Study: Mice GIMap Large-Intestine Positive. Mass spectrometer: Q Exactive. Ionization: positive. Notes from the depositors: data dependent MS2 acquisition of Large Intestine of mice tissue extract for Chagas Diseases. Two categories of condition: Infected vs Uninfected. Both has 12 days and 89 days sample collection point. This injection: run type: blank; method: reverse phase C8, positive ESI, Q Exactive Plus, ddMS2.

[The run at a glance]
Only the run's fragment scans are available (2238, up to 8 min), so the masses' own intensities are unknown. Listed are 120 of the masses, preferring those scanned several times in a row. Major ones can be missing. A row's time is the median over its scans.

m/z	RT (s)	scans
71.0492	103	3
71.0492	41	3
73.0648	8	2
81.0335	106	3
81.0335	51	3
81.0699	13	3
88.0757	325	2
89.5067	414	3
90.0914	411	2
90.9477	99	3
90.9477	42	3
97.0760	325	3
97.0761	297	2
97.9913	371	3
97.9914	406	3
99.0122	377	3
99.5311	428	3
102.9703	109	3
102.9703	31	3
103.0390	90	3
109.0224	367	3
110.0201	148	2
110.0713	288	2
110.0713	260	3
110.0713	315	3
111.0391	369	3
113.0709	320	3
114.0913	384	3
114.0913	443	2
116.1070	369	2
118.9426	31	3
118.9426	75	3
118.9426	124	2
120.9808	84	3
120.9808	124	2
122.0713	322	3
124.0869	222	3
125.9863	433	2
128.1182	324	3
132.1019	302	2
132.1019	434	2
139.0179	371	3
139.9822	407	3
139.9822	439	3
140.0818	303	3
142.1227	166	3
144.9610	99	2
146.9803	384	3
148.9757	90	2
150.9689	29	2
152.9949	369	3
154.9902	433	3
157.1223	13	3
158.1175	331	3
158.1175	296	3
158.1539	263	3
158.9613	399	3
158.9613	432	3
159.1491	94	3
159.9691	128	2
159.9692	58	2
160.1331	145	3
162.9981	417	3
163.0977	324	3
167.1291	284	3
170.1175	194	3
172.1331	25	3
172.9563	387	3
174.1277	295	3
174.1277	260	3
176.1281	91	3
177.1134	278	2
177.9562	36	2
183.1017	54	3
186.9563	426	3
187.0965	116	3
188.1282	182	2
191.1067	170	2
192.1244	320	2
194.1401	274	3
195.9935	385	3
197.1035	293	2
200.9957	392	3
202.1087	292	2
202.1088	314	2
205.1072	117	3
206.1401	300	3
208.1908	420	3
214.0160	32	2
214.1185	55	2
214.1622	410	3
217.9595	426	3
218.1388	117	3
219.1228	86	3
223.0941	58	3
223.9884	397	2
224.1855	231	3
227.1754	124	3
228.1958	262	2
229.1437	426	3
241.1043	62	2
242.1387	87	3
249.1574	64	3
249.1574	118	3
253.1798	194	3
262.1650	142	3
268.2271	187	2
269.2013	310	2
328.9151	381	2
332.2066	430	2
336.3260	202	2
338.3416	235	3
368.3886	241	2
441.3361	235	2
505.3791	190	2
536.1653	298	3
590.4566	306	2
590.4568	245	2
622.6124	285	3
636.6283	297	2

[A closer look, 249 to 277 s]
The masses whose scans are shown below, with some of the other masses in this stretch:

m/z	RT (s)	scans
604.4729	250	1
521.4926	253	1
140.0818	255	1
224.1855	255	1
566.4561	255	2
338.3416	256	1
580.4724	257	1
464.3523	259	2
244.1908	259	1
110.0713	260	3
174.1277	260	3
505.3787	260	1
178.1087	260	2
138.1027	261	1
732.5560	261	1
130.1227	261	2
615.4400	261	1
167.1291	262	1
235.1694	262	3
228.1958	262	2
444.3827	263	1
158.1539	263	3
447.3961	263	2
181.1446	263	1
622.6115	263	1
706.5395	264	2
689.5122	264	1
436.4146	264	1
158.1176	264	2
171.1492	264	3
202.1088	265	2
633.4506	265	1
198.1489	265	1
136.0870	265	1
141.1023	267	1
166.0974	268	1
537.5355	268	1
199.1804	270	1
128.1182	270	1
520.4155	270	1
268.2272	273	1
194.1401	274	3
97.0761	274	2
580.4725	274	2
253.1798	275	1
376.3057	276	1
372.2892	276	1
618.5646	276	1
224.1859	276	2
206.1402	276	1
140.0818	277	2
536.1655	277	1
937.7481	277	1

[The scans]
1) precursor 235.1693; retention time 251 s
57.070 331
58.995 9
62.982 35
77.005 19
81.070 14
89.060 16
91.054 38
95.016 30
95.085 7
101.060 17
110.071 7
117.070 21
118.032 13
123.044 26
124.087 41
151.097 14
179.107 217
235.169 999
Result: [M+H]+ of C15H22O2, probably 3,5-Ditert-butyl-4-hydroxybenzaldehyde, CC(C)(C)c1cc(C=O)cc(C(C)(C)C)c1O. Estimated probability 0.72.
Structure candidates for C15H22O2 [M+H]+, most likely first:
3,5-Ditert-butyl-4-hydroxybenzaldehyde, CC(C)(C)c1cc(C=O)cc(C(C)(C)C)c1O: 0.72
3,5-Di-tert-butylsalicylaldehyde, CC(C)(C)c1cc(C=O)c(O)c(C(C)(C)C)c1: 0.06
not listed: 0.22
Fragment ions:
235.169 = C15H23O2+ (precursor)
179.107 = C11H15O2+ from *c1cc(C=O)cc(C(C)(C)C)c1O
123.044 = C7H7O2+
117.070 = C9H9+
101.060 = C5H9O2+
91.054 = C7H7+ benzyl/tropylium
81.070 = C6H9+
57.070 = C4H9+ from *C(C)(C)C

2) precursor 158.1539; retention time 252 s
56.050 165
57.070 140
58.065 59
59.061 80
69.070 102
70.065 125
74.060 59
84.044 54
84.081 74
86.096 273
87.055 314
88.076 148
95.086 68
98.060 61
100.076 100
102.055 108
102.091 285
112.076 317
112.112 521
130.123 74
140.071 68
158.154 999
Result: Likely formula C9H19NO ([M+H]+, ion C9H20NO+). Estimated probability 0.87.
Fragment ions:
158.154 = C9H20NO+ (precursor)
130.123 = C7H16NO+ loss of C2H4
112.112 = C7H14N+ loss of C2H6O
102.091 = C5H12NO+ loss of C4H8
100.076 = C5H10NO+ loss of C4H10
95.086 = C7H11+
88.076 = C4H10NO+ loss of C5H10
86.096 = C5H12N+ loss of C4H8O
84.081 = C5H10N+ loss of C4H10O
74.060 = C3H8NO+ loss of C6H12
70.065 = C4H8N+ loss of C5H12O
69.070 = C5H9+ loss of C4H11NO
58.065 = C3H8N+
57.070 = C4H9+
56.050 = C3H6N+

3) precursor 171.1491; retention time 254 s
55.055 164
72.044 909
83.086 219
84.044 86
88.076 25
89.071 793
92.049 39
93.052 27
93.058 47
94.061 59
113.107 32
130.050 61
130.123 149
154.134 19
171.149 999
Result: Likely formula C9H18N2O ([M+H]+, ion C9H19N2O+). Estimated probability 0.88.
Structure candidates for C9H18N2O [M+H]+, most likely first:
3-Cyclohexyl-1,1-dimethylurea, CN(C)C(=O)NC1CCCCC1: 0.27
not listed: 0.73
Fragment ions:
171.149 = C9H19N2O+ (precursor)
130.123 = C7H16NO+ loss of C2H3N
92.049 = C6H6N+
89.071 = C3H9N2O+ loss of C6H10
84.044 = C4H6NO+ loss of C5H13N
83.086 = C6H11+ loss of C3H8N2O
72.044 = C3H6NO+ loss of C6H13N
55.055 = C4H7+

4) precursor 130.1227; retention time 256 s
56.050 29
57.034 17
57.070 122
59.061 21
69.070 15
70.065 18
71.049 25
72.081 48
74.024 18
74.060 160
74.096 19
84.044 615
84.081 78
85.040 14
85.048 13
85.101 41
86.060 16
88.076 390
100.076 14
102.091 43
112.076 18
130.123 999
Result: The ion is C7H16NO+. Estimated probability 0.99. Likely class: Fatty Acyls.
Fragment ions:
130.123 = C7H16NO+ (precursor)
102.091 = C5H12NO+ loss of C2H4
88.076 = C4H10NO+ loss of C3H6
85.101 = C6H13+ loss of CH3NO
84.081 = C5H10N+ loss of C2H6O
74.060 = C3H8NO+ loss of C4H8
72.081 = C4H10N+ loss of C3H6O
71.049 = C4H7O+ loss of C3H9N
57.070 = C4H9+ loss of C3H7NO
56.050 = C3H6N+ loss of C4H10O

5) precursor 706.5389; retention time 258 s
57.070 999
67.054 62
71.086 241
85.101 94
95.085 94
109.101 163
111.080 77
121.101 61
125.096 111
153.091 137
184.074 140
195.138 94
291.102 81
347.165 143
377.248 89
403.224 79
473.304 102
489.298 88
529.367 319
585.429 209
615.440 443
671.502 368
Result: Ion formula probably C45H72NO5+. Estimated probability 0.58.
Fragment ions:
671.502 = C45H67O4+ loss of H2O + NH3
377.248 = C26H33O2+
347.165 = C23H23O3+
291.102 = C19H15O3+
195.138 = C12H19O2+
153.091 = C9H13O2+
125.096 = C8H13O+
121.101 = C9H13+
111.080 = C7H11O+
109.101 = C8H13+
95.085 = C7H11+
85.101 = C6H13+
71.086 = C5H11+
67.054 = C5H7+
57.070 = C4H9+

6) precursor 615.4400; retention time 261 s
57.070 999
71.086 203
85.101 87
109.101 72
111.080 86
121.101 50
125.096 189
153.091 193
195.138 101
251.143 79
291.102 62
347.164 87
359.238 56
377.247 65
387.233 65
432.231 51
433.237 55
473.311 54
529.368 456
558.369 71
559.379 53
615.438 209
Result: Formula candidates: C41H59O4+, score 0.60. The first would be C41H58O4 as [M+H]+. Under C41H59O4+: assigned product ions: 559.379 C37H51O4+, 529.368 C36H49O3+, 433.237 C28H33O4+, 377.247 C26H33O2+, 359.238 C26H31O+, 347.164 C23H23O3+, 291.102 C19H15O3+, 251.143 C18H19O+, 195.138 C12H19O2+, 153.091 C9H13O2+, 125.096 C8H13O+, 121.101 C9H13+, 111.080 C7H11O+, 109.101 C8H13+, 85.101 C6H13+, 71.086 C5H11+, 57.070 C4H9+. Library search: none.

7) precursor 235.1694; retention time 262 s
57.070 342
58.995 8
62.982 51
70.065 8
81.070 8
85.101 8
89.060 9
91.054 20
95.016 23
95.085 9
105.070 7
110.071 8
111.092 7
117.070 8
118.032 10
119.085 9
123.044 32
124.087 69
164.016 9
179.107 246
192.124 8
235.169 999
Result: [M+H]+ of C15H22O2, probably 3,5-Ditert-butyl-4-hydroxybenzaldehyde, CC(C)(C)c1cc(C=O)cc(C(C)(C)C)c1O. Estimated probability 0.72.
Structure candidates for C15H22O2 [M+H]+, most likely first:
3,5-Ditert-butyl-4-hydroxybenzaldehyde, CC(C)(C)c1cc(C=O)cc(C(C)(C)C)c1O: 0.72
3,5-Di-tert-butylsalicylaldehyde, CC(C)(C)c1cc(C=O)c(O)c(C(C)(C)C)c1: 0.06
not listed: 0.22
Fragment ions:
235.169 = C15H23O2+ (precursor)
179.107 = C11H15O2+ from *c1cc(C=O)cc(C(C)(C)C)c1O
123.044 = C7H7O2+
91.054 = C7H7+ benzyl/tropylium
57.070 = C4H9+ from *C(C)(C)C

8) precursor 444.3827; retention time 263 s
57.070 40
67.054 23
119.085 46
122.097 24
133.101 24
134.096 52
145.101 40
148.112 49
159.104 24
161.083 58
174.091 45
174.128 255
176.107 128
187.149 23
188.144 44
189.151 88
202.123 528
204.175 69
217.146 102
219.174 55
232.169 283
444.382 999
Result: Formula candidates: C29H50NO2+, score 0.56. The first would be C29H49NO2 as [M+H]+. Under C29H50NO2+: fragment formulas: 232.169 C15H22NO+, 219.174 C15H23O+, 204.175 C14H22N+, 202.123 C13H16NO+, 188.144 C13H18N+, 187.149 C14H19+, 176.107 C11H14NO+, 174.128 C12H16N+, 174.091 C11H12NO+, 148.112 C10H14N+, 145.101 C11H13+, 134.096 C9H12N+, 133.101 C10H13+, 122.097 C8H12N+, 119.085 C9H11+, 67.054 C5H7+, 57.070 C4H9+. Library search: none.

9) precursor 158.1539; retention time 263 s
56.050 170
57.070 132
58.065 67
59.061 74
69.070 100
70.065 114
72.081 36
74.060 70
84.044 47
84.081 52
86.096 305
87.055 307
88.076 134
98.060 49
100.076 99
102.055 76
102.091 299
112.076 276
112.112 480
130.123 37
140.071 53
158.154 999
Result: Likely formula C9H19NO ([M+H]+, ion C9H20NO+). Estimated probability 0.88.
Fragment ions:
158.154 = C9H20NO+ (precursor)
130.123 = C7H16NO+ loss of C2H4
112.112 = C7H14N+ loss of C2H6O
102.091 = C5H12NO+ loss of C4H8
100.076 = C5H10NO+ loss of C4H10
88.076 = C4H10NO+ loss of C5H10
86.096 = C5H12N+ loss of C4H8O
84.081 = C5H10N+ loss of C4H10O
74.060 = C3H8NO+ loss of C6H12
72.081 = C4H10N+ loss of C5H10O
70.065 = C4H8N+ loss of C5H12O
69.070 = C5H9+ loss of C4H11NO
58.065 = C3H8N+
57.070 = C4H9+
56.050 = C3H6N+

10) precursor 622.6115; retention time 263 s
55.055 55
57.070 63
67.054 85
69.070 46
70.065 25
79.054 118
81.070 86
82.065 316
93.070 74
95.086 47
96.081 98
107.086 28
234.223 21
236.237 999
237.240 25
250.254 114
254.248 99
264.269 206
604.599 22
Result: Tentatively the lipid Cer 40:1;O2 (C40H79NO3, [M+H]+). Estimated probability 0.60.
Fragment ions:
264.269 = C18H34N+
254.248 = C16H32NO+
250.254 = C17H32N+
236.237 = C16H30N+
96.081 = C6H10N+
95.086 = C7H11+
93.070 = C7H9+
82.065 = C5H8N+
81.070 = C6H9+
79.054 = C6H7+
69.070 = C5H9+
67.054 = C5H7+
57.070 = C4H9+
55.055 = C4H7+

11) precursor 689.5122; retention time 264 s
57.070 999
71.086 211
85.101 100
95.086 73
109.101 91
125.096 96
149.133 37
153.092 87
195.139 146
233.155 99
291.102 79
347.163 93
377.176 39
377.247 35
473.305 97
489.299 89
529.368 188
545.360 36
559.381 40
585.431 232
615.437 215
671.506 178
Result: Low-mass fragments fit 125.096 C8H13O+, 109.101 C8H13+, 95.086 C7H11+, 85.101 C6H13+, 71.086 C5H11+, 57.070 C4H9+. Formula: undetermined. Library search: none.

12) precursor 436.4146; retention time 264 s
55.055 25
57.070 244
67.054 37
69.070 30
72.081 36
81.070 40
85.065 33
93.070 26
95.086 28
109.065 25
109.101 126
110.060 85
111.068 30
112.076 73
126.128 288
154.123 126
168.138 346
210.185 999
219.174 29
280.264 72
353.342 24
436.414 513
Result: Formula candidates: C28H54NO2+, score 0.90. Under C28H54NO2+: assigned ions: 280.264 C18H34NO+, 210.185 C13H24NO+, 168.138 C10H18NO+, 154.123 C9H16NO+, 126.128 C8H16N+, 112.076 C6H10NO+, 110.060 C6H8NO+, 109.101 C8H13+, 57.070 C4H9+. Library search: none.

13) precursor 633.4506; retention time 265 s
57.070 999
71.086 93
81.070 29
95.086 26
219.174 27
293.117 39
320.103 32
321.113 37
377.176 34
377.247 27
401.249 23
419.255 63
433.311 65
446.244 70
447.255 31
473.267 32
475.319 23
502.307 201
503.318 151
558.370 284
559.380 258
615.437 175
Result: Low-mass fragments fit 71.086 C5H11+, 57.070 C4H9+. Formula: undetermined. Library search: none.

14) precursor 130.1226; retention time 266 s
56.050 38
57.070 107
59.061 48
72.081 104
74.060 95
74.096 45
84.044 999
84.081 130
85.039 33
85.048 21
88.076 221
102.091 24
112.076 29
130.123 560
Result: The ion is C7H16NO+.

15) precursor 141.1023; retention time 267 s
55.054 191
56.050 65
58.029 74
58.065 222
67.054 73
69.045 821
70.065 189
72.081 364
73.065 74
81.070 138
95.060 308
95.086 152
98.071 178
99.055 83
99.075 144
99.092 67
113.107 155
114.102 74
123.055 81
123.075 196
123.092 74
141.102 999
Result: The ion is C7H13N2O+. Estimated probability 0.98.
Fragment ions:
141.102 = C7H13N2O+ (precursor)
123.092 = C7H11N2+ loss of H2O
113.107 = C6H13N2+ loss of CO
99.092 = C5H11N2+ loss of C2H2O
99.055 = C4H7N2O+ loss of C3H6
95.060 = C5H7N2+ loss of C2H6O
81.070 = C6H9+ loss of CH4N2O
73.065 = C4H9O+ loss of C3H4N2
72.081 = C4H10N+ loss of C3H3NO
70.065 = C4H8N+ loss of C3H5NO
69.045 = C3H5N2+ loss of C4H8O
67.054 = C5H7+ loss of C2H6N2O
58.065 = C3H8N+ loss of C4H5NO
58.029 = C2H4NO+ loss of C5H9N
56.050 = C3H6N+ loss of C4H7NO
55.054 = C4H7+ loss of C3H6N2O

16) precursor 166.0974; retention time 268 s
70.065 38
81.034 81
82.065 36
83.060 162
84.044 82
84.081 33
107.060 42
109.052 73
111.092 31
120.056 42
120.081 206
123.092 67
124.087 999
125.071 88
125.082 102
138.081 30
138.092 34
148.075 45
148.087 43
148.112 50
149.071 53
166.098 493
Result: Likely formula C8H11N3O ([M+H]+, ion C8H12N3O+). Estimated probability 0.84.
Fragment ions:
166.098 = C8H12N3O+ (precursor)
149.071 = C8H9N2O+ loss of NH3
148.087 = C8H10N3+ loss of H2O
125.071 = C6H9N2O+ loss of C2H3N
124.087 = C6H10N3+ loss of C2H2O
123.092 = C7H11N2+ loss of HNCO
120.056 = C6H6N3+ loss of C2H6O
107.060 = C6H7N2+ loss of C2H5NO
84.044 = C4H6NO+ loss of C4H6N2
83.060 = C4H7N2+ loss of C4H5NO
81.034 = C5H5O+ loss of C3H7N3

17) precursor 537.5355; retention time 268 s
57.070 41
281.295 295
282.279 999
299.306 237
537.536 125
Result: Likely N-[2-(hexadecanoylamino)ethyl]hexadecanamide, CCCCCCCCCCCCCCCC(=O)NCCNC(=O)CCCCCCCCCCCCCCC or a close isomer (C34H68N2O2, [M+H]+). Estimated probability 0.73. Likely class: Fatty Acyls.
Fragment ions:
537.536 = C34H69N2O2+ (precursor)
299.306 = C18H39N2O+
282.279 = C18H36NO+
281.295 = C18H37N2+
57.070 = C4H9+

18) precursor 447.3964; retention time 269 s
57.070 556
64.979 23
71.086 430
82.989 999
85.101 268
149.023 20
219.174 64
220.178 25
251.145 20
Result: Likely formula C26H55O3P ([M+H]+, ion C26H56O3P+). Estimated probability 0.87.
Fragment ions:
85.101 = C6H13+
82.989 = H4O3P+
71.086 = C5H11+
57.070 = C4H9+

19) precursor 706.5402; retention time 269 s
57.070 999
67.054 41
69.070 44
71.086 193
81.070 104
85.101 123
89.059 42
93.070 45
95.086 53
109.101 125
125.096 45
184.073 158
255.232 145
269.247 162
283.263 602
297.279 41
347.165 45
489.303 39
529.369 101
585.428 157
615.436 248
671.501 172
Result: Ion formula probably C38H77NO8P+. A better scan would help confirm this. Estimated probability 0.50.
Fragment ions:
671.501 = C38H72O7P+ loss of H2O + NH3
297.279 = C19H37O2+
283.263 = C18H35O2+
269.247 = C17H33O2+
255.232 = C16H31O2+
184.073 = C5H15NO4P+
125.096 = C8H13O+
109.101 = C8H13+
95.086 = C7H11+
93.070 = C7H9+
85.101 = C6H13+
81.070 = C6H9+
71.086 = C5H11+
69.070 = C5H9+
67.054 = C5H7+
57.070 = C4H9+

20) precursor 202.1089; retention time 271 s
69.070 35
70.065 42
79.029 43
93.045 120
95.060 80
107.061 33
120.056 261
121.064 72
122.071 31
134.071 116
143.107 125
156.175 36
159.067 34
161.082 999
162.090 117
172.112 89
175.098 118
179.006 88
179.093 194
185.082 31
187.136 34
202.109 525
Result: The ion is C10H12N5+. Estimated probability 0.99.
Fragment ions:
202.109 = C10H12N5+ (precursor)
175.098 = C9H11N4+ loss of HCN
162.090 = C8H10N4+•
161.082 = C8H9N4+ loss of C2H3N
134.071 = C7H8N3+ loss of C3H4N2
120.056 = C6H6N3+ loss of C4H6N2
95.060 = C5H7N2+
93.045 = C5H5N2+
79.029 = C4H3N2+
70.065 = C4H8N+

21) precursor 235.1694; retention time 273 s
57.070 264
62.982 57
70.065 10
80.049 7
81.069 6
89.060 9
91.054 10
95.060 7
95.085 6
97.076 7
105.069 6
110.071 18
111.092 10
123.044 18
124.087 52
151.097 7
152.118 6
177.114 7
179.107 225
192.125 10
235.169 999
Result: [M+H]+ of C15H22O2, probably 3,5-Ditert-butyl-4-hydroxybenzaldehyde, CC(C)(C)c1cc(C=O)cc(C(C)(C)C)c1O. Estimated probability 0.72.
Structure candidates for C15H22O2 [M+H]+, most likely first:
3,5-Ditert-butyl-4-hydroxybenzaldehyde, CC(C)(C)c1cc(C=O)cc(C(C)(C)C)c1O: 0.72
3,5-Di-tert-butylsalicylaldehyde, CC(C)(C)c1cc(C=O)c(O)c(C(C)(C)C)c1: 0.06
not listed: 0.22
Fragment ions:
235.169 = C15H23O2+ (precursor)
179.107 = C11H15O2+ from *c1cc(C=O)cc(C(C)(C)C)c1O
123.044 = C7H7O2+
57.070 = C4H9+ from *C(C)(C)C

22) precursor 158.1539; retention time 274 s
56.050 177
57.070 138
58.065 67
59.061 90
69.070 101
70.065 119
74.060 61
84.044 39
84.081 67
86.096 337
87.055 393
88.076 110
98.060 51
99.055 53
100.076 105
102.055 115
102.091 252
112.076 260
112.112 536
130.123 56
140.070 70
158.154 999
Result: Likely formula C9H19NO ([M+H]+, ion C9H20NO+). Estimated probability 0.87.
Fragment ions:
158.154 = C9H20NO+ (precursor)
130.123 = C7H16NO+ loss of C2H4
112.112 = C7H14N+ loss of C2H6O
102.091 = C5H12NO+ loss of C4H8
100.076 = C5H10NO+ loss of C4H10
88.076 = C4H10NO+ loss of C5H10
86.096 = C5H12N+ loss of C4H8O
84.081 = C5H10N+ loss of C4H10O
74.060 = C3H8NO+ loss of C6H12
70.065 = C4H8N+ loss of C5H12O
69.070 = C5H9+ loss of C4H11NO
58.065 = C3H8N+
57.070 = C4H9+
56.050 = C3H6N+

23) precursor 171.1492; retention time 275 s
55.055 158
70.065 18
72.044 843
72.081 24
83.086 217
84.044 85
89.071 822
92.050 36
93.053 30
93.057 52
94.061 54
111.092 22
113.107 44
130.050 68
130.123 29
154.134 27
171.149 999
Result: Likely formula C9H18N2O ([M+H]+, ion C9H19N2O+). Estimated probability 0.89.
Structure candidates for C9H18N2O [M+H]+, most likely first:
3-Cyclohexyl-1,1-dimethylurea, CN(C)C(=O)NC1CCCCC1: 0.28
not listed: 0.72
Fragment ions:
171.149 = C9H19N2O+ (precursor)
113.107 = C6H13N2+ loss of C3H6O
92.050 = C6H6N+
89.071 = C3H9N2O+ loss of C6H10
84.044 = C4H6NO+ loss of C5H13N
83.086 = C6H11+ loss of C3H8N2O
72.044 = C3H6NO+ loss of C6H13N
55.055 = C4H7+

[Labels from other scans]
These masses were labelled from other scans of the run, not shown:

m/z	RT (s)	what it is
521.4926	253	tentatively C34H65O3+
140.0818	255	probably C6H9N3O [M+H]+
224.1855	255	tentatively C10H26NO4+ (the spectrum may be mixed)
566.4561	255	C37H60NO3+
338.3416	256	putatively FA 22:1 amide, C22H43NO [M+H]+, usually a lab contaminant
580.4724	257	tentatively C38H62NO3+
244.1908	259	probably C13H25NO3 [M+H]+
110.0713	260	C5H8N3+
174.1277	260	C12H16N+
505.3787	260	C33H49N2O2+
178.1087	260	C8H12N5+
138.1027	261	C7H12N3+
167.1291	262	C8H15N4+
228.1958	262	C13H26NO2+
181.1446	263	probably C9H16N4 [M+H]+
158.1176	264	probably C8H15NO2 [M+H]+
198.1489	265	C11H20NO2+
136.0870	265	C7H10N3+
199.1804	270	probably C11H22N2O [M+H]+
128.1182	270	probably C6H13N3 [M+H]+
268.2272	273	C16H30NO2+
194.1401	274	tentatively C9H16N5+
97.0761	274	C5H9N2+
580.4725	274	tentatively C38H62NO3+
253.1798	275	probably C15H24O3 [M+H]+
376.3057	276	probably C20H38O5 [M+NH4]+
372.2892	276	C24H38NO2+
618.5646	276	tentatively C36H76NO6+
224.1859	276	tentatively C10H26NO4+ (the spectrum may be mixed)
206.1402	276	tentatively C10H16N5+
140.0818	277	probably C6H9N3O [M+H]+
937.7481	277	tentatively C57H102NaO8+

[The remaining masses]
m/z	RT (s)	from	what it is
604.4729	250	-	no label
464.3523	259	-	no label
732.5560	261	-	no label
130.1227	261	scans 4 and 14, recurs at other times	C7H16NO+ (perhaps background, or a peak's tail)
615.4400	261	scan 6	no label
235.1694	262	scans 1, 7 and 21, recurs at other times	likely 3,5-Ditert-butyl-4-hydroxybenzaldehyde, C15H22O2 [M+H]+, usually a lab contaminant (perhaps background, or a peak's tail)
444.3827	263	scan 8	no label
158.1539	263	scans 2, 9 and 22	probably C9H19NO [M+H]+
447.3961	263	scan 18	probably C26H55O3P [M+H]+
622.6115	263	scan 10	tentatively Cer 40:1;O2, C40H79NO3 [M+H]+
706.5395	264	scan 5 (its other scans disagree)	tentatively C45H72NO5+
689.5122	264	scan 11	no label
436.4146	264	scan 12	no label
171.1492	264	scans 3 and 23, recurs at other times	probably C9H18N2O [M+H]+ (perhaps background, or a peak's tail)
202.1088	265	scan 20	C10H12N5+
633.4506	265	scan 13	no label
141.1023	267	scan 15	C7H13N2O+
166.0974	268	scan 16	probably C8H11N3O [M+H]+
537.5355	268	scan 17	likely N-[2-(hexadecanoylamino)ethyl]hexadecanamide or an isomer, C34H68N2O2 [M+H]+, usually a lab contaminant
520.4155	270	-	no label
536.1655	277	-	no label